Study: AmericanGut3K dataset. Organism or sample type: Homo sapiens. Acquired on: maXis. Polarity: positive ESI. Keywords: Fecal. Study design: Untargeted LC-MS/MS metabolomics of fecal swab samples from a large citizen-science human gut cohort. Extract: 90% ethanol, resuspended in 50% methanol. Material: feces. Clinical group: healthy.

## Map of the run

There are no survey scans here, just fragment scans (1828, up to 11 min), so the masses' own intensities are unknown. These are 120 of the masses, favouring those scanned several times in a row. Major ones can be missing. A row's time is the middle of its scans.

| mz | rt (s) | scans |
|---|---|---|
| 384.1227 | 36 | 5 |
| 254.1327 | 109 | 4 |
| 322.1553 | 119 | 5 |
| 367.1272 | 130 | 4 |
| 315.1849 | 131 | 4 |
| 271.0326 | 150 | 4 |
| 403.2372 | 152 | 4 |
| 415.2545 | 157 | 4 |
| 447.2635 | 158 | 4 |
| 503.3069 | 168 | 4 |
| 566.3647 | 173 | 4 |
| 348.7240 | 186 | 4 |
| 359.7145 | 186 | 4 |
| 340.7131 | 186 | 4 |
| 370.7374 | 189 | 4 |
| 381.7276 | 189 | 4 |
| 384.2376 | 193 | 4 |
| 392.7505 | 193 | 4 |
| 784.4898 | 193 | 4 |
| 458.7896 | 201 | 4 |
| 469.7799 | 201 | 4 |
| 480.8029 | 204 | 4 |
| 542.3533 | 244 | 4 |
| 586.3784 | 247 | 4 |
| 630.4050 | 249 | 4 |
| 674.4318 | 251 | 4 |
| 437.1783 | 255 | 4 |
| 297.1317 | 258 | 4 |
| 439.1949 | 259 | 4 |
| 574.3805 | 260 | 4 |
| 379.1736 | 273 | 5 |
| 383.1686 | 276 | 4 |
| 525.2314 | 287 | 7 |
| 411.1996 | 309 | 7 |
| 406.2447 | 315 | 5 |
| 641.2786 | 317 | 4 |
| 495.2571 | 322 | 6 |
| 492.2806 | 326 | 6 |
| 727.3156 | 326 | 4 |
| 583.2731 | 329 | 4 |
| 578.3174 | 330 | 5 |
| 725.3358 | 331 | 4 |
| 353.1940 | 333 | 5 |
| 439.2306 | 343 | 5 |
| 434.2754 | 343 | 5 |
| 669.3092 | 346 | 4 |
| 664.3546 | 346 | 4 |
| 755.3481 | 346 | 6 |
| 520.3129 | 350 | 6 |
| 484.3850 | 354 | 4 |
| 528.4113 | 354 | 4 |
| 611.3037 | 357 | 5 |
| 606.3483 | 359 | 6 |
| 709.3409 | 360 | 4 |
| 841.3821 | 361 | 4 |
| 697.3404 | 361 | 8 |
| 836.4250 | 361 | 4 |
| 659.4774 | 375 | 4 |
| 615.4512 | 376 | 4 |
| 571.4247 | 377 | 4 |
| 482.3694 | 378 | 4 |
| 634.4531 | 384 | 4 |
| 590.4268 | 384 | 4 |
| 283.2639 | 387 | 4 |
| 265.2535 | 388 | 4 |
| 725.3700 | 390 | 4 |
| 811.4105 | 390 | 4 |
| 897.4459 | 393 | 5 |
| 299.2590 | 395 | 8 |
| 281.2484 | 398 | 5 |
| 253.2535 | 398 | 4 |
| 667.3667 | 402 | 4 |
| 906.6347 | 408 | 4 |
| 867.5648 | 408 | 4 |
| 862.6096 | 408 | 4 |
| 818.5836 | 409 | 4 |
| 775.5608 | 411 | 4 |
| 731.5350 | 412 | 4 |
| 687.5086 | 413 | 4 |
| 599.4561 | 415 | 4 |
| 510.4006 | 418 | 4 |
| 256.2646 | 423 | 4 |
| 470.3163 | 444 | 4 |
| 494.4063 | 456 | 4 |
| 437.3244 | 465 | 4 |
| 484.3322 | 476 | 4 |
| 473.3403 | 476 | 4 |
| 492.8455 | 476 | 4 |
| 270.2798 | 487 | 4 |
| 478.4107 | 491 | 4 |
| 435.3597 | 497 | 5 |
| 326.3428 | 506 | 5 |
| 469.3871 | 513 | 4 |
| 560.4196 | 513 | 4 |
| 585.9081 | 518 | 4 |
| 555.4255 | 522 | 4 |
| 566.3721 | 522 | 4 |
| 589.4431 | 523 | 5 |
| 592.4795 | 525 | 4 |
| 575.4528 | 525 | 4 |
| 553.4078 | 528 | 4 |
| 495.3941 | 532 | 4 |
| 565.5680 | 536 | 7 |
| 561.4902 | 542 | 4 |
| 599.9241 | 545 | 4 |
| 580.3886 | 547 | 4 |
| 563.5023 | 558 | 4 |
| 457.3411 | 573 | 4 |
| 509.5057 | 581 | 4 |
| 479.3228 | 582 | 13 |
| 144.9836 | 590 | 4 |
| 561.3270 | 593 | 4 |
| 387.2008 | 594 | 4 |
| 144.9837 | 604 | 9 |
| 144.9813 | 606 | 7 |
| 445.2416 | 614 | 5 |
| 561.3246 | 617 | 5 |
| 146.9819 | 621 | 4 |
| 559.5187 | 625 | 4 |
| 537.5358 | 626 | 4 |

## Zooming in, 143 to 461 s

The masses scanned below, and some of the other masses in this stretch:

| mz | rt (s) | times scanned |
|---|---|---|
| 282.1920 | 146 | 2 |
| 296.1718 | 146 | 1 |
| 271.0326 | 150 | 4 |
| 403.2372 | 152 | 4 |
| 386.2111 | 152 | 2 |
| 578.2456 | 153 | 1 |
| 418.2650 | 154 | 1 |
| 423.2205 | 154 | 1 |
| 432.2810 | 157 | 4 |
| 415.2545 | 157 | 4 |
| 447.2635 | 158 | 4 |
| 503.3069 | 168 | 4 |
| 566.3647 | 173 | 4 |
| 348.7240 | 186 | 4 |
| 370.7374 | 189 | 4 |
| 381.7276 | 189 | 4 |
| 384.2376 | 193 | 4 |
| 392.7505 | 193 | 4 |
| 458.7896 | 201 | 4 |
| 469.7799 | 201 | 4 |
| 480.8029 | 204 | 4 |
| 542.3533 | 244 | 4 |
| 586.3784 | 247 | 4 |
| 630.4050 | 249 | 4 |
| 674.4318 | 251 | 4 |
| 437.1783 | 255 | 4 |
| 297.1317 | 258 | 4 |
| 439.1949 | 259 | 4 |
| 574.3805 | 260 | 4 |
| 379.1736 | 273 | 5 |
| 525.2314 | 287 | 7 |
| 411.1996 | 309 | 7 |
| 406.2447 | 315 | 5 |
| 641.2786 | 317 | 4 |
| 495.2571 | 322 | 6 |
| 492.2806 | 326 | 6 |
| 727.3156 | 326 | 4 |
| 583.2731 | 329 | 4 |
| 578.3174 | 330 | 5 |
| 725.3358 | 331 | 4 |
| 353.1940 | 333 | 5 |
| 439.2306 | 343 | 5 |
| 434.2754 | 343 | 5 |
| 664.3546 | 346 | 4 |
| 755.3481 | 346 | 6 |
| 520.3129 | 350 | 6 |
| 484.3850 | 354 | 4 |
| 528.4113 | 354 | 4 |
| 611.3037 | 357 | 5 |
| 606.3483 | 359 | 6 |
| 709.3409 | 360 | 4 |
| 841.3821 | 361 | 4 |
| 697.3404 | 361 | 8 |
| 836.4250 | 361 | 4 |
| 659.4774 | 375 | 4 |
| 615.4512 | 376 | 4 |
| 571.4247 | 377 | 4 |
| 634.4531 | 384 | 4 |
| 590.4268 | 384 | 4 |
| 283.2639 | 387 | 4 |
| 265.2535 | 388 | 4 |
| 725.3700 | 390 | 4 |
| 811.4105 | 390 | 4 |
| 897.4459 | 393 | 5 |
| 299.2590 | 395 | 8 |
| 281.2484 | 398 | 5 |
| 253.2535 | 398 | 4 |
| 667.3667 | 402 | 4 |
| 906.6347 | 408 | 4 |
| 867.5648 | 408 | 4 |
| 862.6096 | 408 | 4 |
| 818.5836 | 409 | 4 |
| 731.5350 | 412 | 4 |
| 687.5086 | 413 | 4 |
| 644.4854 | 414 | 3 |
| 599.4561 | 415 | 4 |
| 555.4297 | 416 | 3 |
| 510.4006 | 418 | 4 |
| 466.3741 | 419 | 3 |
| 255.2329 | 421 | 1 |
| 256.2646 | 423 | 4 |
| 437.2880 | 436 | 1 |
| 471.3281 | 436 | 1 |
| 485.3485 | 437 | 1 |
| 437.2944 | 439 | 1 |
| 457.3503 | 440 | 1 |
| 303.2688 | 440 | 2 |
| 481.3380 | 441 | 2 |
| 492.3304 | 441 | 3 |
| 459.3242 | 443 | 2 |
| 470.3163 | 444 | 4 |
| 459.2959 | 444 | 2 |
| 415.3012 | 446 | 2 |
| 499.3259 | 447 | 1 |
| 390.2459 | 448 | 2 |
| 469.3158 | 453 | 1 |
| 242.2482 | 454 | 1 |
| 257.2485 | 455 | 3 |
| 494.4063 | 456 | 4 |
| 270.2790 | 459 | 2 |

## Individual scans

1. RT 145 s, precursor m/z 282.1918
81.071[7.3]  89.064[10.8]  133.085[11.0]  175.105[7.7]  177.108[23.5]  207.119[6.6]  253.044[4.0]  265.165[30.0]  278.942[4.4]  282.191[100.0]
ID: Best ion formula, uncertain: C12H28NO6+. A better scan would help confirm this.

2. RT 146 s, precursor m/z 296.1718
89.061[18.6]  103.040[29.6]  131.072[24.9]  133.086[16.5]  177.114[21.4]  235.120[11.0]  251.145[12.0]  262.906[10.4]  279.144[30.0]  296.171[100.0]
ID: Best ion formula, uncertain: C12H26NO7+. A better scan would help confirm this.

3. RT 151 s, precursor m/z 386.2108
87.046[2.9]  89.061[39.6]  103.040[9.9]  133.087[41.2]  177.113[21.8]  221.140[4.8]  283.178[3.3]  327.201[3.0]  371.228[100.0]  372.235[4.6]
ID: Likely magnesium adduct ion: MgC13H34N2O9+.

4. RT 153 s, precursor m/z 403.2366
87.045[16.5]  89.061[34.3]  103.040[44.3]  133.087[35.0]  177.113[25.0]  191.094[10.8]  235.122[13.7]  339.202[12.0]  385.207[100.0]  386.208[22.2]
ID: Likely magnesium adduct ion: MgC14H36N4O6Na+.

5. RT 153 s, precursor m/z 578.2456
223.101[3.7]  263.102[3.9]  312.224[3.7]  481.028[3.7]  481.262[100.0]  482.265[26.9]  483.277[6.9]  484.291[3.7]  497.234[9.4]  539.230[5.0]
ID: Candidate ion formulas, none certain: C30H41KN3O4S+ 0.56. If right, neutral C30H41N3O4S, [M+K]+. Assuming C30H41KN3O4S+: fragments: 539.230 C28H40KN2O4S+, 483.277 C30H40KN2O+, 481.262 C30H38KN2O+.

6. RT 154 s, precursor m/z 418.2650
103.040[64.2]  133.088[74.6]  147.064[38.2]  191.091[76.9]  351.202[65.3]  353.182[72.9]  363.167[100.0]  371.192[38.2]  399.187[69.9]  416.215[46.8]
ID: Unknown.

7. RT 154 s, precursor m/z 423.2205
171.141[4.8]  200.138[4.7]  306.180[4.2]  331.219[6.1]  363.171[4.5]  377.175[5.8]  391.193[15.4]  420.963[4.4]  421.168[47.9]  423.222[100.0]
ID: Best ion formula, uncertain: C26H32ClN2O+. A better scan would help confirm this.

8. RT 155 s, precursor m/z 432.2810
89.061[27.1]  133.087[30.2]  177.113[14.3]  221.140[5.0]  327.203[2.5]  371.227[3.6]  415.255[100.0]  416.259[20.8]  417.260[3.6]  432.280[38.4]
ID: [M+NH4]+ of C18H38O10; best candidate, uncertain: Nonaethylene glycol, OCCOCCOCCOCCOCCOCCOCCOCCOCCO. Another ion of the same compound would help confirm this.
Peak formulas, by exact mass: 432.280 C18H42NO10+ (precursor); 415.255 C18H39O10+ loss of NH3

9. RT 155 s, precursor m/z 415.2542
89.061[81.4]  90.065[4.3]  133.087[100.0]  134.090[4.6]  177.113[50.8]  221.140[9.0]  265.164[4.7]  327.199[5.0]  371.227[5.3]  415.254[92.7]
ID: Elutes with scan 8, and together they fit one molecule, C18H38O10, as [M+NH4]+ there and [M+H]+ here. Level 2: Nonaethylene glycol | C18H38O10 | [M+H]+ | OCCOCCOCCOCCOCCOCCOCCOCCOCCO. Compound class: Organooxygen compounds.
Peak formulas, by exact mass: 415.254 C18H39O10+ (precursor); 371.227 C16H35O9+ loss of C2H4O; 327.199 C14H31O8+ from *OCCOCCOCCOCCOCCOCCOCCO; 265.164 C12H25O6+ from *CCOCCOCCOCCOCCOCCO

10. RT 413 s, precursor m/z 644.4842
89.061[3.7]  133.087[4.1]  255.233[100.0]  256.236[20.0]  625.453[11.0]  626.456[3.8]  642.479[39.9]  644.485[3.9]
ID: Best ion formula, uncertain: C34H71KNO7+. Another ion of the same compound would help confirm this.
Peak formulas, by exact mass: 255.233 C16H31O2+

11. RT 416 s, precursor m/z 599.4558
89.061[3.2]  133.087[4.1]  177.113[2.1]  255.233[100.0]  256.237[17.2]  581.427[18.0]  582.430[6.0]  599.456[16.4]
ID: Best ion formula, uncertain: C31H65O10+. What was isolated is the M+2 isotope of that ion.

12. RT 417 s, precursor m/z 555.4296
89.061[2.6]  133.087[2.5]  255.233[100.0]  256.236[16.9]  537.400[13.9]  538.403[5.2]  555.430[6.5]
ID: Candidate ion formulas, none certain: C33H55N4O3+ 0.09.

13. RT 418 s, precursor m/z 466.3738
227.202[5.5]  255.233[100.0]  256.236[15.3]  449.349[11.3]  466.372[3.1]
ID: Tentatively CCCCCCCCCCCCCC(=O)OCCOCCOCCOCCOCCO or a related isomer (C24H48O7, [M+NH4]+). Likely class: Fatty Acyls.
Peak formulas, by exact mass: 466.372 C24H52NO7+ (precursor); 449.349 C24H49O7+ loss of NH3; 255.233 C16H31O2+

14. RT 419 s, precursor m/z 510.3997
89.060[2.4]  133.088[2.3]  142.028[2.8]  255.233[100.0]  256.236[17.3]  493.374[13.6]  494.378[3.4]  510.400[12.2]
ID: Tentatively CCCCCCCCCCCCCC(=O)OCCOCCOCCOCCOCCOCCO or a related isomer (C26H52O8, [M+NH4]+). Likely class: Fatty Acyls.
Peak formulas, by exact mass: 510.400 C26H56NO8+ (precursor); 493.374 C26H53O8+ loss of NH3; 255.233 C16H31O2+

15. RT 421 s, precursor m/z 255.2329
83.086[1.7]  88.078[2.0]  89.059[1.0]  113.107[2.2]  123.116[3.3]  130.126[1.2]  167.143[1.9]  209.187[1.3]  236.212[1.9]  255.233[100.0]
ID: Best ion formula, uncertain: C16H31O2+. A better scan would help confirm this.
Ranked candidates for C16H30O2 [M+H]+: 5Z-Tetradecenyl acetate, CCCCCCCCC=CCCCCOC(C)=O 0.14; [3-methyl-4-(2,2,6-trimethylcyclohexyl)butan-2-yl] acetate, CC(=O)OC(C)C(C)CC1C(C)CCCC1(C)C 0.04; 4-(2,5-dimethyl-2-propan-2-ylcyclopentyl)butan-2-yl acetate, CC(=O)OC(C)CCC1C(C)CCC1(C)C(C)C 0.03; none of these 0.79
Peak formulas, by exact mass: 255.233 C16H31O2+ (precursor); 167.143 C11H19O+ loss of C5H12O; 123.116 C9H15+; 83.086 C6H11+

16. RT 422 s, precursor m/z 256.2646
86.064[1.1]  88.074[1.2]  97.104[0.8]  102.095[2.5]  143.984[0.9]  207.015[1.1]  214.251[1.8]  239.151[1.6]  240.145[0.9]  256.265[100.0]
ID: Ion formula C16H34NO+; adduct and structure open. A better scan would help confirm this.

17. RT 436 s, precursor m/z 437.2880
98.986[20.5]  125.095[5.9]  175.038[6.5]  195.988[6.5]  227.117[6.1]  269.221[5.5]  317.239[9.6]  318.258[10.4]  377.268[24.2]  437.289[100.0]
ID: Best ion formula, uncertain: C25H41O6+. A better scan would help confirm this.

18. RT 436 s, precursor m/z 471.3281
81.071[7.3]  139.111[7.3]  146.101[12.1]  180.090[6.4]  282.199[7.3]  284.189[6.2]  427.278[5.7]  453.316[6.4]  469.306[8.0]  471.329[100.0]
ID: Best ion formula, uncertain: C24H48NaO7+. Another ion of the same compound would help confirm this.

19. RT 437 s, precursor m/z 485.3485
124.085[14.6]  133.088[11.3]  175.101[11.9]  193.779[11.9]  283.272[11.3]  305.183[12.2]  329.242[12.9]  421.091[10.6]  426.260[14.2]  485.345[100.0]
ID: Best ion formula, uncertain: C27H49O7+. A better scan would help confirm this.

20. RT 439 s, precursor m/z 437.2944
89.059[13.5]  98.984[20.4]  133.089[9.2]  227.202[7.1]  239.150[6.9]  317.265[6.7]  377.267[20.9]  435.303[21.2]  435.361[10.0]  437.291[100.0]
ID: By mass alone: 89.059 C4H9O2+.

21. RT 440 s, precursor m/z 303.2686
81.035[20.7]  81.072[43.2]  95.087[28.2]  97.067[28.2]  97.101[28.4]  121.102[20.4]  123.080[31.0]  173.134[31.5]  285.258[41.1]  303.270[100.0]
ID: Mass differences fit H2O to 285.258. By mass alone: 121.102 C9H13+, 97.101 C7H13+.

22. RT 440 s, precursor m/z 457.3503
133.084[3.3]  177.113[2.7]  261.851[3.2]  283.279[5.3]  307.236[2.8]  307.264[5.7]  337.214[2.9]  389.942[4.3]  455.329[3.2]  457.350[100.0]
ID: Best ion formula, uncertain: C26H49O6+. A better scan would help confirm this.

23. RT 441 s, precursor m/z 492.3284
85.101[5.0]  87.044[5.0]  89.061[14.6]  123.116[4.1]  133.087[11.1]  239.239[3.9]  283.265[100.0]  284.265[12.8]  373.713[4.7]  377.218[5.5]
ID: Best ion formula, uncertain: C28H46NO6+. A better scan would help confirm this.

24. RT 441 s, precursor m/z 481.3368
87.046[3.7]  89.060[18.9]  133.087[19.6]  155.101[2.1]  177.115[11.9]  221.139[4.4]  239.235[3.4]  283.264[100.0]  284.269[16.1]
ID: By mass alone: 89.060 C4H9O2+.

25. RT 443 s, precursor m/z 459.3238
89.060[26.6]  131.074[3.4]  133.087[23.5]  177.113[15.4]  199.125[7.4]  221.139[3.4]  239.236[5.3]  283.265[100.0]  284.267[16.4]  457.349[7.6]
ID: Best ion formula, uncertain: C27H43N2O4+. A better scan would help confirm this.

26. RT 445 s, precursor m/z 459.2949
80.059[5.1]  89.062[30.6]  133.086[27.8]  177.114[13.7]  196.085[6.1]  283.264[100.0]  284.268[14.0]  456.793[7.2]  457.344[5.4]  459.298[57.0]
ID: Best ion formula, uncertain: C24H43O8+. A better scan would help confirm this.
Peak formulas, by exact mass: 459.298 C24H43O8+ (precursor); 283.264 C18H35O2+

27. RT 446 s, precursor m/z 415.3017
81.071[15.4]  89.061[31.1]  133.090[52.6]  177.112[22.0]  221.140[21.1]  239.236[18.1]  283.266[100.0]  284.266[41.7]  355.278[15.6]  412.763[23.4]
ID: By mass alone: 89.061 C4H9O2+.

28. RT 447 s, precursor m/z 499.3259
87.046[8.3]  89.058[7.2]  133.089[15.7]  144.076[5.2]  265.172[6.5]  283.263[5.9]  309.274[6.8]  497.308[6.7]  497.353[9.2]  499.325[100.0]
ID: No confident match or formula.

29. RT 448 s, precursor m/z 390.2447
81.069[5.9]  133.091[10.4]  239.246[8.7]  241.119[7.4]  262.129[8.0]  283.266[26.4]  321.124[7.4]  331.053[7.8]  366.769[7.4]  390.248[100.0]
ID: Best ion formula, uncertain: C23H36NO2S+. A better scan would help confirm this.

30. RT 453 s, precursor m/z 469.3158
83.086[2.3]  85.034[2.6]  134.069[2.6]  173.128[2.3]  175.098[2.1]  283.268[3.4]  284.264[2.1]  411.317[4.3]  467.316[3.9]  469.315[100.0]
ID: Best ion formula, uncertain: C26H45O7+. A better scan would help confirm this.

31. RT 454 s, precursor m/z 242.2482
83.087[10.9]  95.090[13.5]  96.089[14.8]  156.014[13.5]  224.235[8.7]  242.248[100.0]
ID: Ion formula C15H32NO+; adduct and structure open. A better scan would help confirm this.

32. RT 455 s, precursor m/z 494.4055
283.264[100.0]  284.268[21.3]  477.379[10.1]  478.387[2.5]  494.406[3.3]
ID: Ion formula C26H56NO7+; adduct and structure open. Some main peaks are unassigned, so the spectrum may be mixed.

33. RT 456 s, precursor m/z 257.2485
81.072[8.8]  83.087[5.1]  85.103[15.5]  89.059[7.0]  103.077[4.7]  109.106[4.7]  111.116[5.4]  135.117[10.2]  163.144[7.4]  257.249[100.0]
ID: Ion formula C16H33O2+; adduct and structure open. A better scan would help confirm this.

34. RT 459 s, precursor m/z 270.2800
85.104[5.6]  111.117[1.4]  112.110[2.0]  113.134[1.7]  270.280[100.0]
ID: Ion formula C17H36NO+; adduct and structure open. A better scan would help confirm this.

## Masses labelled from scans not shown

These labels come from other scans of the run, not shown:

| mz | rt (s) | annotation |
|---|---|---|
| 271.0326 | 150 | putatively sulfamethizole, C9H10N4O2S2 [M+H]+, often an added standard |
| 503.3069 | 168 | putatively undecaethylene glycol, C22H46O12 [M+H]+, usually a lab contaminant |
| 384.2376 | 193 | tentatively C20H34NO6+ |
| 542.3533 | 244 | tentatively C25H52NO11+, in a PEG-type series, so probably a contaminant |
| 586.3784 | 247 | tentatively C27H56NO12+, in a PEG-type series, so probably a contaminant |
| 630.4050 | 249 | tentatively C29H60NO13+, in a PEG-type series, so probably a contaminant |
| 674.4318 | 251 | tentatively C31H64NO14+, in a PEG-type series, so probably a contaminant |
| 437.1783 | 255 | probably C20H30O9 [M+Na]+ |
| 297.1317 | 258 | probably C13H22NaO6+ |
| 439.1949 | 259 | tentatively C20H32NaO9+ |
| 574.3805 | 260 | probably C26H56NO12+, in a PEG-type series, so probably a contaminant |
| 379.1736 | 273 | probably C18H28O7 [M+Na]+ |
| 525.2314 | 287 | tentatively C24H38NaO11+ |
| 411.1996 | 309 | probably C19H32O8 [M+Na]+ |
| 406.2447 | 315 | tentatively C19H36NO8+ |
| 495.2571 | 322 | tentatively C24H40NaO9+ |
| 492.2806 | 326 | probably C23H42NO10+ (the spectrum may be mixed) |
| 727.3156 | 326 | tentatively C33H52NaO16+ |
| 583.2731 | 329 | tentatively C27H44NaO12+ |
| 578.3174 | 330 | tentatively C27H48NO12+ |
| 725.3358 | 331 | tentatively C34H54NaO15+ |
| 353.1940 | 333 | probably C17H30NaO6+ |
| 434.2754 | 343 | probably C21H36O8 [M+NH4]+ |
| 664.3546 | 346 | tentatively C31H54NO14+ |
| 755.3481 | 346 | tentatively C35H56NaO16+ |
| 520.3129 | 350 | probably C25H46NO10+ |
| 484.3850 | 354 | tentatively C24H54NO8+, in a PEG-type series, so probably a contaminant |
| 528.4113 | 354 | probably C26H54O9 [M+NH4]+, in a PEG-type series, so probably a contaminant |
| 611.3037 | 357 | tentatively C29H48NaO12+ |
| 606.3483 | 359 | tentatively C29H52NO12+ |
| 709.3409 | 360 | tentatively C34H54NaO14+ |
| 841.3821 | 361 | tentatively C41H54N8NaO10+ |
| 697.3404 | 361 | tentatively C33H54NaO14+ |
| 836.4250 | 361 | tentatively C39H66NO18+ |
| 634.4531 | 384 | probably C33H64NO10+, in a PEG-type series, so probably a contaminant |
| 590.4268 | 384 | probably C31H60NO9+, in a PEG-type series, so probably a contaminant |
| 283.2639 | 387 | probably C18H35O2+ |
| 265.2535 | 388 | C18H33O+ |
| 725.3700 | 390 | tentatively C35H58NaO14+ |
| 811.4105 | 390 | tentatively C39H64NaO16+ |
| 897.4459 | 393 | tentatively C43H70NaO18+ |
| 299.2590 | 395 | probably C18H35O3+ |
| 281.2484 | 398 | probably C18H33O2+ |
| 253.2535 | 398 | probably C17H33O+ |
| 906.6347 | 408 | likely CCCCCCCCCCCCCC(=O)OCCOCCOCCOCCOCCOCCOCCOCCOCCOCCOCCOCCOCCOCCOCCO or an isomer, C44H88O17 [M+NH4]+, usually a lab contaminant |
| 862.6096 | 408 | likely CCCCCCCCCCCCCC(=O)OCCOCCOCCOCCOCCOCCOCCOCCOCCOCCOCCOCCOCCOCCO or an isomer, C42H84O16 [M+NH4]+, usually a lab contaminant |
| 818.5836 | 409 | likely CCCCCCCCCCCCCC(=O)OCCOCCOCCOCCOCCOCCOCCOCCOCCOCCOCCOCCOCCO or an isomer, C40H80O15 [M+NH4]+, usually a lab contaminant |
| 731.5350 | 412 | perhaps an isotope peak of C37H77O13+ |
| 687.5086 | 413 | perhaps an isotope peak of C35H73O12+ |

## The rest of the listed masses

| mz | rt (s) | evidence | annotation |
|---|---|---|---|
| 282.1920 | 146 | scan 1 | tentatively C12H28NO6+ |
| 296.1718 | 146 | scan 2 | tentatively C12H26NO7+ |
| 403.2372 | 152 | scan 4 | probably a magnesium adduct ion |
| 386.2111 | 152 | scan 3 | probably a magnesium adduct ion, in a PEG-type series, so probably a contaminant |
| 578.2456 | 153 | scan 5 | unknown |
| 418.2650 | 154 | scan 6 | unknown |
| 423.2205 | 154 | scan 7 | tentatively C26H32ClN2O+ |
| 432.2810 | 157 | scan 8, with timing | probably [M+NH4]+ of the molecule that gives 415.2545 (putatively Nonaethylene glycol), usually a lab contaminant |
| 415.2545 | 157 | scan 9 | putatively Nonaethylene glycol, C18H38O10 [M+H]+, usually a lab contaminant |
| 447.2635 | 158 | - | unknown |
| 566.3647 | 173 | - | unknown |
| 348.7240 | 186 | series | likely an ethoxylated polymer, in a series 44.026 Da apart in neutral mass |
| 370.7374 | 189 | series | likely an ethoxylated polymer, in a series 44.026 Da apart in neutral mass |
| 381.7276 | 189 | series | likely an ethoxylated polymer, in a series 44.026 Da apart in neutral mass |
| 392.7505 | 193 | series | likely an ethoxylated polymer, in a series 44.026 Da apart in neutral mass |
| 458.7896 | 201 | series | likely an ethoxylated polymer, in a series 44.026 Da apart in neutral mass |
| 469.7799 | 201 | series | likely an ethoxylated polymer, in a series 44.026 Da apart in neutral mass |
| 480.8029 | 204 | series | likely an ethoxylated polymer, in a series 44.026 Da apart in neutral mass |
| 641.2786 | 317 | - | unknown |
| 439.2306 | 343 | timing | probably [M+Na]+ of the molecule that gives 434.2754 (C21H36O8) |
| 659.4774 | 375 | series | likely an ethoxylated polymer, in a series 44.026 Da apart in neutral mass |
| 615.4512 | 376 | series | likely an ethoxylated polymer, in a series 44.026 Da apart in neutral mass |
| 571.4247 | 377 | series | likely an ethoxylated polymer, in a series 44.026 Da apart in neutral mass |
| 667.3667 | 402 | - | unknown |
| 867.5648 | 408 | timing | probably [M+Na]+ of the molecule that gives 862.6096 (C42H84O16), usually a lab contaminant |
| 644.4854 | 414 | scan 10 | tentatively C34H71KNO7+ |
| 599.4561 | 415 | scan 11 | perhaps an isotope peak of C31H65O10+ |
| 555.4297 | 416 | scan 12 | unknown |
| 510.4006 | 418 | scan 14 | tentatively CCCCCCCCCCCCCC(=O)OCCOCCOCCOCCOCCOCCO or an isomer, C26H52O8 [M+NH4]+, usually a lab contaminant |
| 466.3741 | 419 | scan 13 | tentatively CCCCCCCCCCCCCC(=O)OCCOCCOCCOCCOCCO or an isomer, C24H48O7 [M+NH4]+, usually a lab contaminant |
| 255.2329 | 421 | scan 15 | tentatively C16H31O2+ |
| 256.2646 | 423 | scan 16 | probably C16H34NO+ |
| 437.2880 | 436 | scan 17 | tentatively C25H41O6+ |
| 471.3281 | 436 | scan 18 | tentatively C24H48NaO7+ |
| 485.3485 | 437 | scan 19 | tentatively C27H49O7+ |
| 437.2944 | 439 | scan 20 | unknown |
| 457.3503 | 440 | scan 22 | tentatively C26H49O6+ |
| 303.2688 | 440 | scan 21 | unknown |
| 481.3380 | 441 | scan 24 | unknown |
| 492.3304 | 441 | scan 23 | tentatively C28H46NO6+ |
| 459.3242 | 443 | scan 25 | tentatively C27H43N2O4+ |
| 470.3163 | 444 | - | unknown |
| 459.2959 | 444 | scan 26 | tentatively C24H43O8+ |
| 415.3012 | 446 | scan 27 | unknown |
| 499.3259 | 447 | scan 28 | unknown |
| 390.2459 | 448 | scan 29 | tentatively C23H36NO2S+ |
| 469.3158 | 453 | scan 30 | tentatively C26H45O7+ |
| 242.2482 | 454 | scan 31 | probably C15H32NO+ |
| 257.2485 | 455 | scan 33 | probably C16H33O2+ |
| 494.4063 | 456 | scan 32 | probably C26H56NO7+ (the spectrum may be mixed) |
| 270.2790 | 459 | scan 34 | probably C17H36NO+ |

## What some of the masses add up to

- At 157 s, 2 masses probably come from one molecule, putatively Nonaethylene glycol (C18H38O10), usually a lab contaminant: 415.2545 [M+H]+ and 432.2810 [M+NH4]+.
- At 343 s, 2 masses probably come from one molecule, C21H36O8: 434.2754 [M+NH4]+ and 439.2306 [M+Na]+.
- At 408 s, 2 masses probably come from one molecule, likely CCCCCCCCCCCCCC(=O)OCCOCCOCCOCCOCCOCCOCCOCCOCCOCCOCCOCCOCCOCCO or an isomer (C42H84O16), usually a lab contaminant: 862.6096 [M+NH4]+ and 867.5648 [M+Na]+.